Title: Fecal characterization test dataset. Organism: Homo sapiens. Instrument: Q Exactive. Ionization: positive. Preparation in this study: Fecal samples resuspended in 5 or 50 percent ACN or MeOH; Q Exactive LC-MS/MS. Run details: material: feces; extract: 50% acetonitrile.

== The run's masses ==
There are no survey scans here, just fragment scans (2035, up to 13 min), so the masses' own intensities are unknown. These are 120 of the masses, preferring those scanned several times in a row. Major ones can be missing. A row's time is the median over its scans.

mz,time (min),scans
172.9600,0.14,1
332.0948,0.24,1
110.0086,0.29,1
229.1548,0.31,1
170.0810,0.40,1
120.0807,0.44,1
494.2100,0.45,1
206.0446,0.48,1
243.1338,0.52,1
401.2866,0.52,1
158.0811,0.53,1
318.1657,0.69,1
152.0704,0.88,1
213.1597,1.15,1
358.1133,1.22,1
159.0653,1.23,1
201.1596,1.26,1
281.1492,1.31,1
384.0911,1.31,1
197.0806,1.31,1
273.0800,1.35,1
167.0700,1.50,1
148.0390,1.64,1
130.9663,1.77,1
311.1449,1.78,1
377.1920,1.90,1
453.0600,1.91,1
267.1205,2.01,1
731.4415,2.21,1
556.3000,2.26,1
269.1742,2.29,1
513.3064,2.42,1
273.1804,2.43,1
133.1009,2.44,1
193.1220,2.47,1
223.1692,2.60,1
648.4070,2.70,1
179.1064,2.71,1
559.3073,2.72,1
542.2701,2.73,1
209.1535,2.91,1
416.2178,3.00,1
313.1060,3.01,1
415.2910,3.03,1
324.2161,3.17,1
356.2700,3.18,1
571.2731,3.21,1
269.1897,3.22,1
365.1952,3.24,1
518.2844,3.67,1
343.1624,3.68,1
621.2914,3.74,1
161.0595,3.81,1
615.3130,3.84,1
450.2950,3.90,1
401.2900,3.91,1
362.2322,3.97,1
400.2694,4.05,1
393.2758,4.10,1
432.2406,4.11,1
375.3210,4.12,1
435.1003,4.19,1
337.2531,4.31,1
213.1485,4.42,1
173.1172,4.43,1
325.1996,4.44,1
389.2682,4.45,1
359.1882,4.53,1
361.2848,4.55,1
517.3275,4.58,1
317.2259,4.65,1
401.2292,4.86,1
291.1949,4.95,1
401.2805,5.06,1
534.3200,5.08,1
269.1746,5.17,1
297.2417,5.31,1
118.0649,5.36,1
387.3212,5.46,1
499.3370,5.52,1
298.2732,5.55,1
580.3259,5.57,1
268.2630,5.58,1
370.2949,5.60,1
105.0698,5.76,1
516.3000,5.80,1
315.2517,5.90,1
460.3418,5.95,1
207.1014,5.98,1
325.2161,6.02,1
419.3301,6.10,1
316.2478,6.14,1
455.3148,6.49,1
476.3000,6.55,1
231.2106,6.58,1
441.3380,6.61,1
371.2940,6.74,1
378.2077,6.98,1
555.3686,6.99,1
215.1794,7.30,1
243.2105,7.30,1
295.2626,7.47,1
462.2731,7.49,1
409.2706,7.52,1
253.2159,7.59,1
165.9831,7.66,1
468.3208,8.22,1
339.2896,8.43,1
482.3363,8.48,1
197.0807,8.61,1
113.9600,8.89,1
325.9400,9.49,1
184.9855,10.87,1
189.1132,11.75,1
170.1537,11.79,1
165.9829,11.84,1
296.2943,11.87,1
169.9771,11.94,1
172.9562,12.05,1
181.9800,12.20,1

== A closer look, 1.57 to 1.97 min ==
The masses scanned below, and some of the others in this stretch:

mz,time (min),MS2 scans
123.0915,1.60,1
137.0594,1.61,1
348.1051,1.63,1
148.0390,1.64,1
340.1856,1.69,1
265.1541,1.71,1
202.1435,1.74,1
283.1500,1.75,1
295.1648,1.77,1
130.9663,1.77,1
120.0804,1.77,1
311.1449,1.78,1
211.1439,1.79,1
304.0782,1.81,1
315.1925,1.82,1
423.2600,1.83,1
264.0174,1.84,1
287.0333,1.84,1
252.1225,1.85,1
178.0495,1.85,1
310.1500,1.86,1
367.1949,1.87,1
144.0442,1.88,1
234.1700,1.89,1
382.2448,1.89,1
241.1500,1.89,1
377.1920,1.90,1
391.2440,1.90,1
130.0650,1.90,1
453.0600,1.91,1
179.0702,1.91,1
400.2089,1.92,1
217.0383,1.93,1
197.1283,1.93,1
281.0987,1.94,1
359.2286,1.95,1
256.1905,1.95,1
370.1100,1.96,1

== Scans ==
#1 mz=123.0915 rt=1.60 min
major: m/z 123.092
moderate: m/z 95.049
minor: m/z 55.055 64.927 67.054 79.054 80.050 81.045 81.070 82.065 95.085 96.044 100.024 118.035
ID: Composition C7H11N2+; not identified further.
Fragment ions:
  55.055 = C4H7+ (loss of C3H4N2)
  67.054 = C5H7+ (loss of C2H4N2)
  79.054 = C6H7+ (loss of CH4N2)
  80.050 = C5H6N+ (loss of C2H5N)
  81.045 = C4H5N2+ (loss of C3H6)
  81.070 = C6H9+ (loss of CH2N2)
  82.065 = C5H8N+ (loss of C2H3N)
  123.092 = C7H11N2+ precursor

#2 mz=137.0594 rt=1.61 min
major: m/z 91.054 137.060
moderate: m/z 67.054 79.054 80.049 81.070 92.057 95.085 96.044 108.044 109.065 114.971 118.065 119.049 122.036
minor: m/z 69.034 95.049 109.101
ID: C8H9O2+; most likely C8H8O2 as [M+H]+. No structure assigned.
Fragment ions:
  67.054 = C5H7+ (loss of C3H2O2)
  79.054 = C6H7+ (loss of C2H2O2)
  81.070 = C6H9+ (loss of C2O2)
  91.054 = C7H7+ (loss of CH2O2)
  109.065 = C7H9O+ (loss of CO)
  119.049 = C8H7O+ (loss of H2O)
  122.036 = C7H6O2+•
  137.060 = C8H9O2+ precursor
Candidates for C8H8O2 [M+H]+, with the chance of each:
  4-ethylcyclohexa-3,5-diene-1,2-dione, CCC1=CC(=O)C(=O)C=C1 (0.05)
  3-ethylcyclohexa-3,5-diene-1,2-dione, CCC1=CC=CC(=O)C1=O (0.05)
  2,6-Dimethylbenzoquinone, CC1=CC(=O)C=C(C)C1=O (0.04)
  not listed (0.86)

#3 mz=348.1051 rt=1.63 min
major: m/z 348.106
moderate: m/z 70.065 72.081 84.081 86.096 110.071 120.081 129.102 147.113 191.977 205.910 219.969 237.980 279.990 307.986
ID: By mass alone: 147.113 C6H15N2O2+, 120.081 C8H10N+, 110.071 C5H8N3+, 86.096 C5H12N+, 84.081 C5H10N+, 72.081 C4H10N+, 70.065 C4H8N+. No formula scored well. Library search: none.

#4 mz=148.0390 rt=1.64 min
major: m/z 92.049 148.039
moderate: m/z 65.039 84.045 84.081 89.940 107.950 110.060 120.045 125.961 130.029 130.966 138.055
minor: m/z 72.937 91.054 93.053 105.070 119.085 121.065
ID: Composition C8H6NO2+; not identified further.
Fragment ions:
  65.039 = C5H5+ (loss of C3HNO2)
  92.049 = C6H6N+ (loss of C2O2)
  120.045 = C7H6NO+ (loss of CO)
  148.039 = C8H6NO2+ precursor
Candidates for C8H7NO3 [M+H-H2O]+, with the chance of each:
  Formylanthranilic acid, O=CNc1ccccc1C(=O)O (0.24)
  Isatinic acid, Nc1ccccc1C(=O)C(=O)O (0.03)
  not listed (0.73)

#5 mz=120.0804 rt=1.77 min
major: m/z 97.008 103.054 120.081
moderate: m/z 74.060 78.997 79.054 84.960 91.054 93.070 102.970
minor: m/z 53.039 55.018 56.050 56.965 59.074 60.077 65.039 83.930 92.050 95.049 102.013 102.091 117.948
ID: Composition C8H10N+; not identified further.

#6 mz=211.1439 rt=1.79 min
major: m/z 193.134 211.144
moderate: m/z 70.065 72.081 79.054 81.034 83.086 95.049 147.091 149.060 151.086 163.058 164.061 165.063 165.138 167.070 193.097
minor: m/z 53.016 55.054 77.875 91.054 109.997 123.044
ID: Composition C11H19N2O2+; not identified further.
Fragment ions:
  55.054 = C4H7+
  70.065 = C4H8N+
  72.081 = C4H10N+
  79.054 = C6H7+
  81.034 = C5H5O+
  83.086 = C6H11+
  91.054 = C7H7+
  95.049 = C6H7O+
  123.044 = C7H7O2+ (loss of C4H12N2)
  147.091 = C9H11N2+
  151.086 = C8H11N2O+ (loss of C3H8O)
  165.138 = C10H17N2+ (loss of CH2O2)
  193.134 = C11H17N2O+ (loss of H2O)
  211.144 = C11H19N2O2+ precursor

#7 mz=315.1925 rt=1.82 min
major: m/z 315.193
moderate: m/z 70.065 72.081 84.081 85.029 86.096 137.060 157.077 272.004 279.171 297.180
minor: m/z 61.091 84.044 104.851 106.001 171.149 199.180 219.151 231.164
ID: Composition C15H27N2O5+; not identified further.
Fragment ions:
  70.065 = C4H8N+
  72.081 = C4H10N+
  84.044 = C4H6NO+
  84.081 = C5H10N+
  85.029 = C4H5O2+
  86.096 = C5H12N+
  137.060 = C8H9O2+
  157.077 = C10H9N2+
  171.149 = C9H19N2O+
  199.180 = C11H23N2O+
  279.171 = C15H23N2O3+ (loss of 2 H2O)
  297.180 = C15H25N2O4+ (loss of H2O)
  315.193 = C15H27N2O5+ precursor

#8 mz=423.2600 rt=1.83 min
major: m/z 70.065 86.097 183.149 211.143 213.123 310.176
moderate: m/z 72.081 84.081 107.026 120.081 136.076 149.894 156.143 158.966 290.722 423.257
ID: C21H35N4O5+; most likely C21H34N4O5 as [M+H]+. No structure assigned. Likely class: Polypeptides.
Fragment ions:
  70.065 = C4H8N+
  72.081 = C4H10N+
  84.081 = C5H10N+
  86.097 = C5H12N+
  120.081 = C8H10N+
  136.076 = C8H10NO+
  183.149 = C10H19N2O+
  213.123 = C10H17N2O3+
  310.176 = C15H24N3O4+
  423.257 = C21H35N4O5+ precursor
Candidates for C21H34N4O5 [M+H]+, with the chance of each:
  CC(C)CC(N)C(=O)N1CCCC1C(=O)N1CCCC1C(=O)N1CCCC1C(=O)O (in silico) (0.12)
  CCC(C)C(N)C(=O)N1CCCC1C(=O)N1CCCC1C(=O)N1CCCC1C(=O)O (in silico) (0.09)
  not listed (0.79)

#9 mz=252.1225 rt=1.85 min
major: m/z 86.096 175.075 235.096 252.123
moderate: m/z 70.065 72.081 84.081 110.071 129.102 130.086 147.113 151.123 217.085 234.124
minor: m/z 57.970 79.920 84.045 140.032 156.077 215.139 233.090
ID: Composition C13H18NO4+; not identified further.
Fragment ions:
  70.065 = C4H8N+
  72.081 = C4H10N+
  84.045 = C4H6NO+
  84.081 = C5H10N+
  86.096 = C5H12N+
  130.086 = C6H12NO2+
  175.075 = C11H11O2+ (loss of C2H7NO2)
  217.085 = C13H13O3+ (loss of H2O + NH3)
  235.096 = C13H15O4+ (loss of NH3)
  252.123 = C13H18NO4+ precursor

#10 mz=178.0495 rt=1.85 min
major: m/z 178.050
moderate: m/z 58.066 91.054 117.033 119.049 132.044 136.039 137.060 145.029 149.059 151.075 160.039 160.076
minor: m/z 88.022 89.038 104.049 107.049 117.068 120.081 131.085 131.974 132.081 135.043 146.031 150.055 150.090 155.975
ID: Composition C9H8NO3+; not identified further.

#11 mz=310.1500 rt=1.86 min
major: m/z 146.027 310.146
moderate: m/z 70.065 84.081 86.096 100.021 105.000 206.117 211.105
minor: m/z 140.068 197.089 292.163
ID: By mass alone: 86.096 C5H12N+, 84.081 C5H10N+, 70.065 C4H8N+. Candidate ion formulas, none certain: C13H28NO3S2+ 0.12. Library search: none.

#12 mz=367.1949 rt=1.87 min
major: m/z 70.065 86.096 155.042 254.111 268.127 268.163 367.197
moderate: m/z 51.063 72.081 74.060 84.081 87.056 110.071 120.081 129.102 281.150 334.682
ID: C15H28N4NaO5+; most likely C15H28N4O5 as [M+Na]+. No structure assigned.
Fragment ions:
  70.065 = C4H8N+
  72.081 = C4H10N+
  74.060 = C3H8NO+
  84.081 = C5H10N+
  86.096 = C5H12N+
  87.056 = C3H7N2O+
  110.071 = C5H8N3+
  120.081 = C8H10N+
  129.102 = C6H13N2O+
  155.042 = C4H8N2NaO3+
  254.111 = C9H17N3NaO4+
  268.127 = C10H19N3NaO4+ (loss of C5H9NO)
  268.163 = C11H23N3NaO3+ (loss of C4H5NO2)
  281.150 = C14H21N2O4+
  367.197 = C15H28N4NaO5+ precursor

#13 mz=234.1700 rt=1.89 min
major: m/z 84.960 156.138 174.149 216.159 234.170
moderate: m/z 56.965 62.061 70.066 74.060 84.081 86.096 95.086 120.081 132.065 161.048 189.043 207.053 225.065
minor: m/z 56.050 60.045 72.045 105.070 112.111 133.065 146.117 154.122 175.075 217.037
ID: C11H24NO4+; most likely C11H23NO4 as [M+H]+. No structure assigned.
Fragment ions:
  62.061 = C2H8NO+
  70.066 = C4H8N+
  74.060 = C3H8NO+
  84.081 = C5H10N+
  86.096 = C5H12N+
  95.086 = C7H11+
  105.070 = C8H9+
  112.111 = C7H14N+
  120.081 = C8H10N+
  132.065 = C5H10NO3+
  146.117 = C7H16NO2+ (loss of C4H8O2)
  156.138 = C9H18NO+ (loss of C2H6O3)
  174.149 = C9H20NO2+ (loss of C2H4O2)
  216.159 = C11H22NO3+ (loss of H2O)
  234.170 = C11H24NO4+ precursor

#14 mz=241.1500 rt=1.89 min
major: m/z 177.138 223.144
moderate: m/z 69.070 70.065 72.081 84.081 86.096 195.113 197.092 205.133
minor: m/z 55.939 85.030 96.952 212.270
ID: By mass alone: 86.096 C5H12N+, 84.081 C5H10N+, 72.081 C4H10N+, 70.065 C4H8N+. No formula scored well. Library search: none.

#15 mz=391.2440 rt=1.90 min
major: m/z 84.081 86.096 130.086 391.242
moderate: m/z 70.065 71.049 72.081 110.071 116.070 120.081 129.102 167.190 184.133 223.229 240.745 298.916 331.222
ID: C18H35N2O7+; most likely C18H34N2O7 as [M+H]+. No structure assigned. Likely class: Carboxylic acids and derivatives. This scan alone may not settle the call.
Fragment ions:
  70.065 = C4H8N+
  71.049 = C4H7O+
  72.081 = C4H10N+
  84.081 = C5H10N+
  86.096 = C5H12N+
  116.070 = C5H10NO2+
  120.081 = C8H10N+
  129.102 = C6H13N2O+
  130.086 = C6H12NO2+
  184.133 = C10H18NO2+
  331.222 = C16H31N2O5+ (loss of C2H4O2)
  391.242 = C18H35N2O7+ precursor

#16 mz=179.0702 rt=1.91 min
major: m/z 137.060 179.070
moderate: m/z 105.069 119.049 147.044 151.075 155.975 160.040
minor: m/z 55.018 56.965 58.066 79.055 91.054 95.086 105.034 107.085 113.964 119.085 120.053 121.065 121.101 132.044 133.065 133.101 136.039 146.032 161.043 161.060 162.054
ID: Composition C10H11O3+; not identified further.
Fragment ions:
  91.054 = C7H7+ (loss of C3H4O3)
  95.086 = C7H11+ (loss of C3O3)
  105.069 = C8H9+ (loss of C2H2O3)
  107.085 = C8H11+ (loss of C2O3)
  119.049 = C8H7O+ (loss of C2H4O2)
  133.065 = C9H9O+ (loss of CH2O2)
  137.060 = C8H9O2+ (loss of C2H2O)
  147.044 = C9H7O2+ (loss of CH4O)
  151.075 = C9H11O2+ (loss of CO)
  179.070 = C10H11O3+ precursor

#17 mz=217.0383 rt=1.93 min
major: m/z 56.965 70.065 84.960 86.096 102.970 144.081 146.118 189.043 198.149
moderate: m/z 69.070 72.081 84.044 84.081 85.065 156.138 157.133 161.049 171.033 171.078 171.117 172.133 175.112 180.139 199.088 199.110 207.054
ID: Mass differences fit CO to 189.043. By mass alone: 85.065 C5H9O+, 84.081 C5H10N+, 84.044 C4H6NO+, 70.065 C4H8N+, 69.070 C5H9+. No formula scored well. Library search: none.

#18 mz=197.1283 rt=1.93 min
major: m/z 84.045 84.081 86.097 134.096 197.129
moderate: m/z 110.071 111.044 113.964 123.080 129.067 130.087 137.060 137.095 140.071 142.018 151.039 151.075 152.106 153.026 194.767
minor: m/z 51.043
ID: Composition C10H17N2O2+; not identified further.
Fragment ions:
  84.045 = C4H6NO+
  84.081 = C5H10N+
  86.097 = C5H12N+
  111.044 = C6H7O2+ (loss of C4H10N2)
  123.080 = C8H11O+ (loss of C2H6N2O)
  129.067 = C5H9N2O2+ (loss of C5H8)
  130.087 = C6H12NO2+ (loss of C4H5N)
  134.096 = C9H12N+ (loss of CH5NO2)
  137.060 = C8H9O2+ (loss of C2H8N2)
  137.095 = C9H13O+ (loss of CH4N2O)
  140.071 = C7H10NO2+ (loss of C3H7N)
  151.075 = C9H11O2+ (loss of CH6N2)
  152.106 = C9H14NO+ (loss of CH3NO)
  197.129 = C10H17N2O2+ precursor
Candidates, with the chance of each:
  Fasoracetam, O=C1CCC(C(=O)N2CCCCC2)N1 as [M+H]+ (0.44)
  N-Methylphenylalanine, CNC(Cc1ccccc1)C(=O)O as [M+NH4]+ (0.08)
  Amyclenomycin, NC1C=CC(CCC(N)C(=O)O)C=C1 as [M+H]+ (0.06)
  not listed (0.42)

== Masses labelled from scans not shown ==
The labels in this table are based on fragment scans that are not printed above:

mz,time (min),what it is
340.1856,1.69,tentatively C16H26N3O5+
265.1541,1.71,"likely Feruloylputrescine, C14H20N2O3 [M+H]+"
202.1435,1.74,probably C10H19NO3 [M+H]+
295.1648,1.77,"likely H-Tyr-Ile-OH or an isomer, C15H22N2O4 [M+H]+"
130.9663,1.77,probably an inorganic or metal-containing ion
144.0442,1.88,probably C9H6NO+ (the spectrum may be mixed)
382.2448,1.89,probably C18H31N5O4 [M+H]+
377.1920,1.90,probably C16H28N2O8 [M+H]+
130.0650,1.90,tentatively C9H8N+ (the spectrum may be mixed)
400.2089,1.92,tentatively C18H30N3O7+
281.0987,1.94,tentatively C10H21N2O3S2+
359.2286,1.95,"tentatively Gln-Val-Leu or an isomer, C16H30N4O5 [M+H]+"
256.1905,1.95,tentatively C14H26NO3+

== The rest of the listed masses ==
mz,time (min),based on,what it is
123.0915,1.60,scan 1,C7H11N2+
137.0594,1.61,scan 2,probably C8H8O2 [M+H]+
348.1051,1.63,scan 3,not assigned
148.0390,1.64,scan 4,C8H6NO2+
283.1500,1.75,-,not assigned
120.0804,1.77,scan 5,probably C8H10N+
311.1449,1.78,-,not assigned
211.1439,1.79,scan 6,C11H19N2O2+
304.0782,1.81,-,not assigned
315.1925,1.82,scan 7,C15H27N2O5+
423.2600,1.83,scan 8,probably C21H34N4O5 [M+H]+
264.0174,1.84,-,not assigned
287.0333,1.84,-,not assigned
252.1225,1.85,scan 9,C13H18NO4+
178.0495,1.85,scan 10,probably C9H8NO3+
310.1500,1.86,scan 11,not assigned
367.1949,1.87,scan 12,probably C15H28N4O5 [M+Na]+
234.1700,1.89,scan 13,probably C11H23NO4 [M+H]+
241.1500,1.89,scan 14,not assigned
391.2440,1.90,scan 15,probably C18H34N2O7 [M+H]+
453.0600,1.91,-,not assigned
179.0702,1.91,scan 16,C10H11O3+
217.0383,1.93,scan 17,not assigned
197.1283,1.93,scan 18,C10H17N2O2+
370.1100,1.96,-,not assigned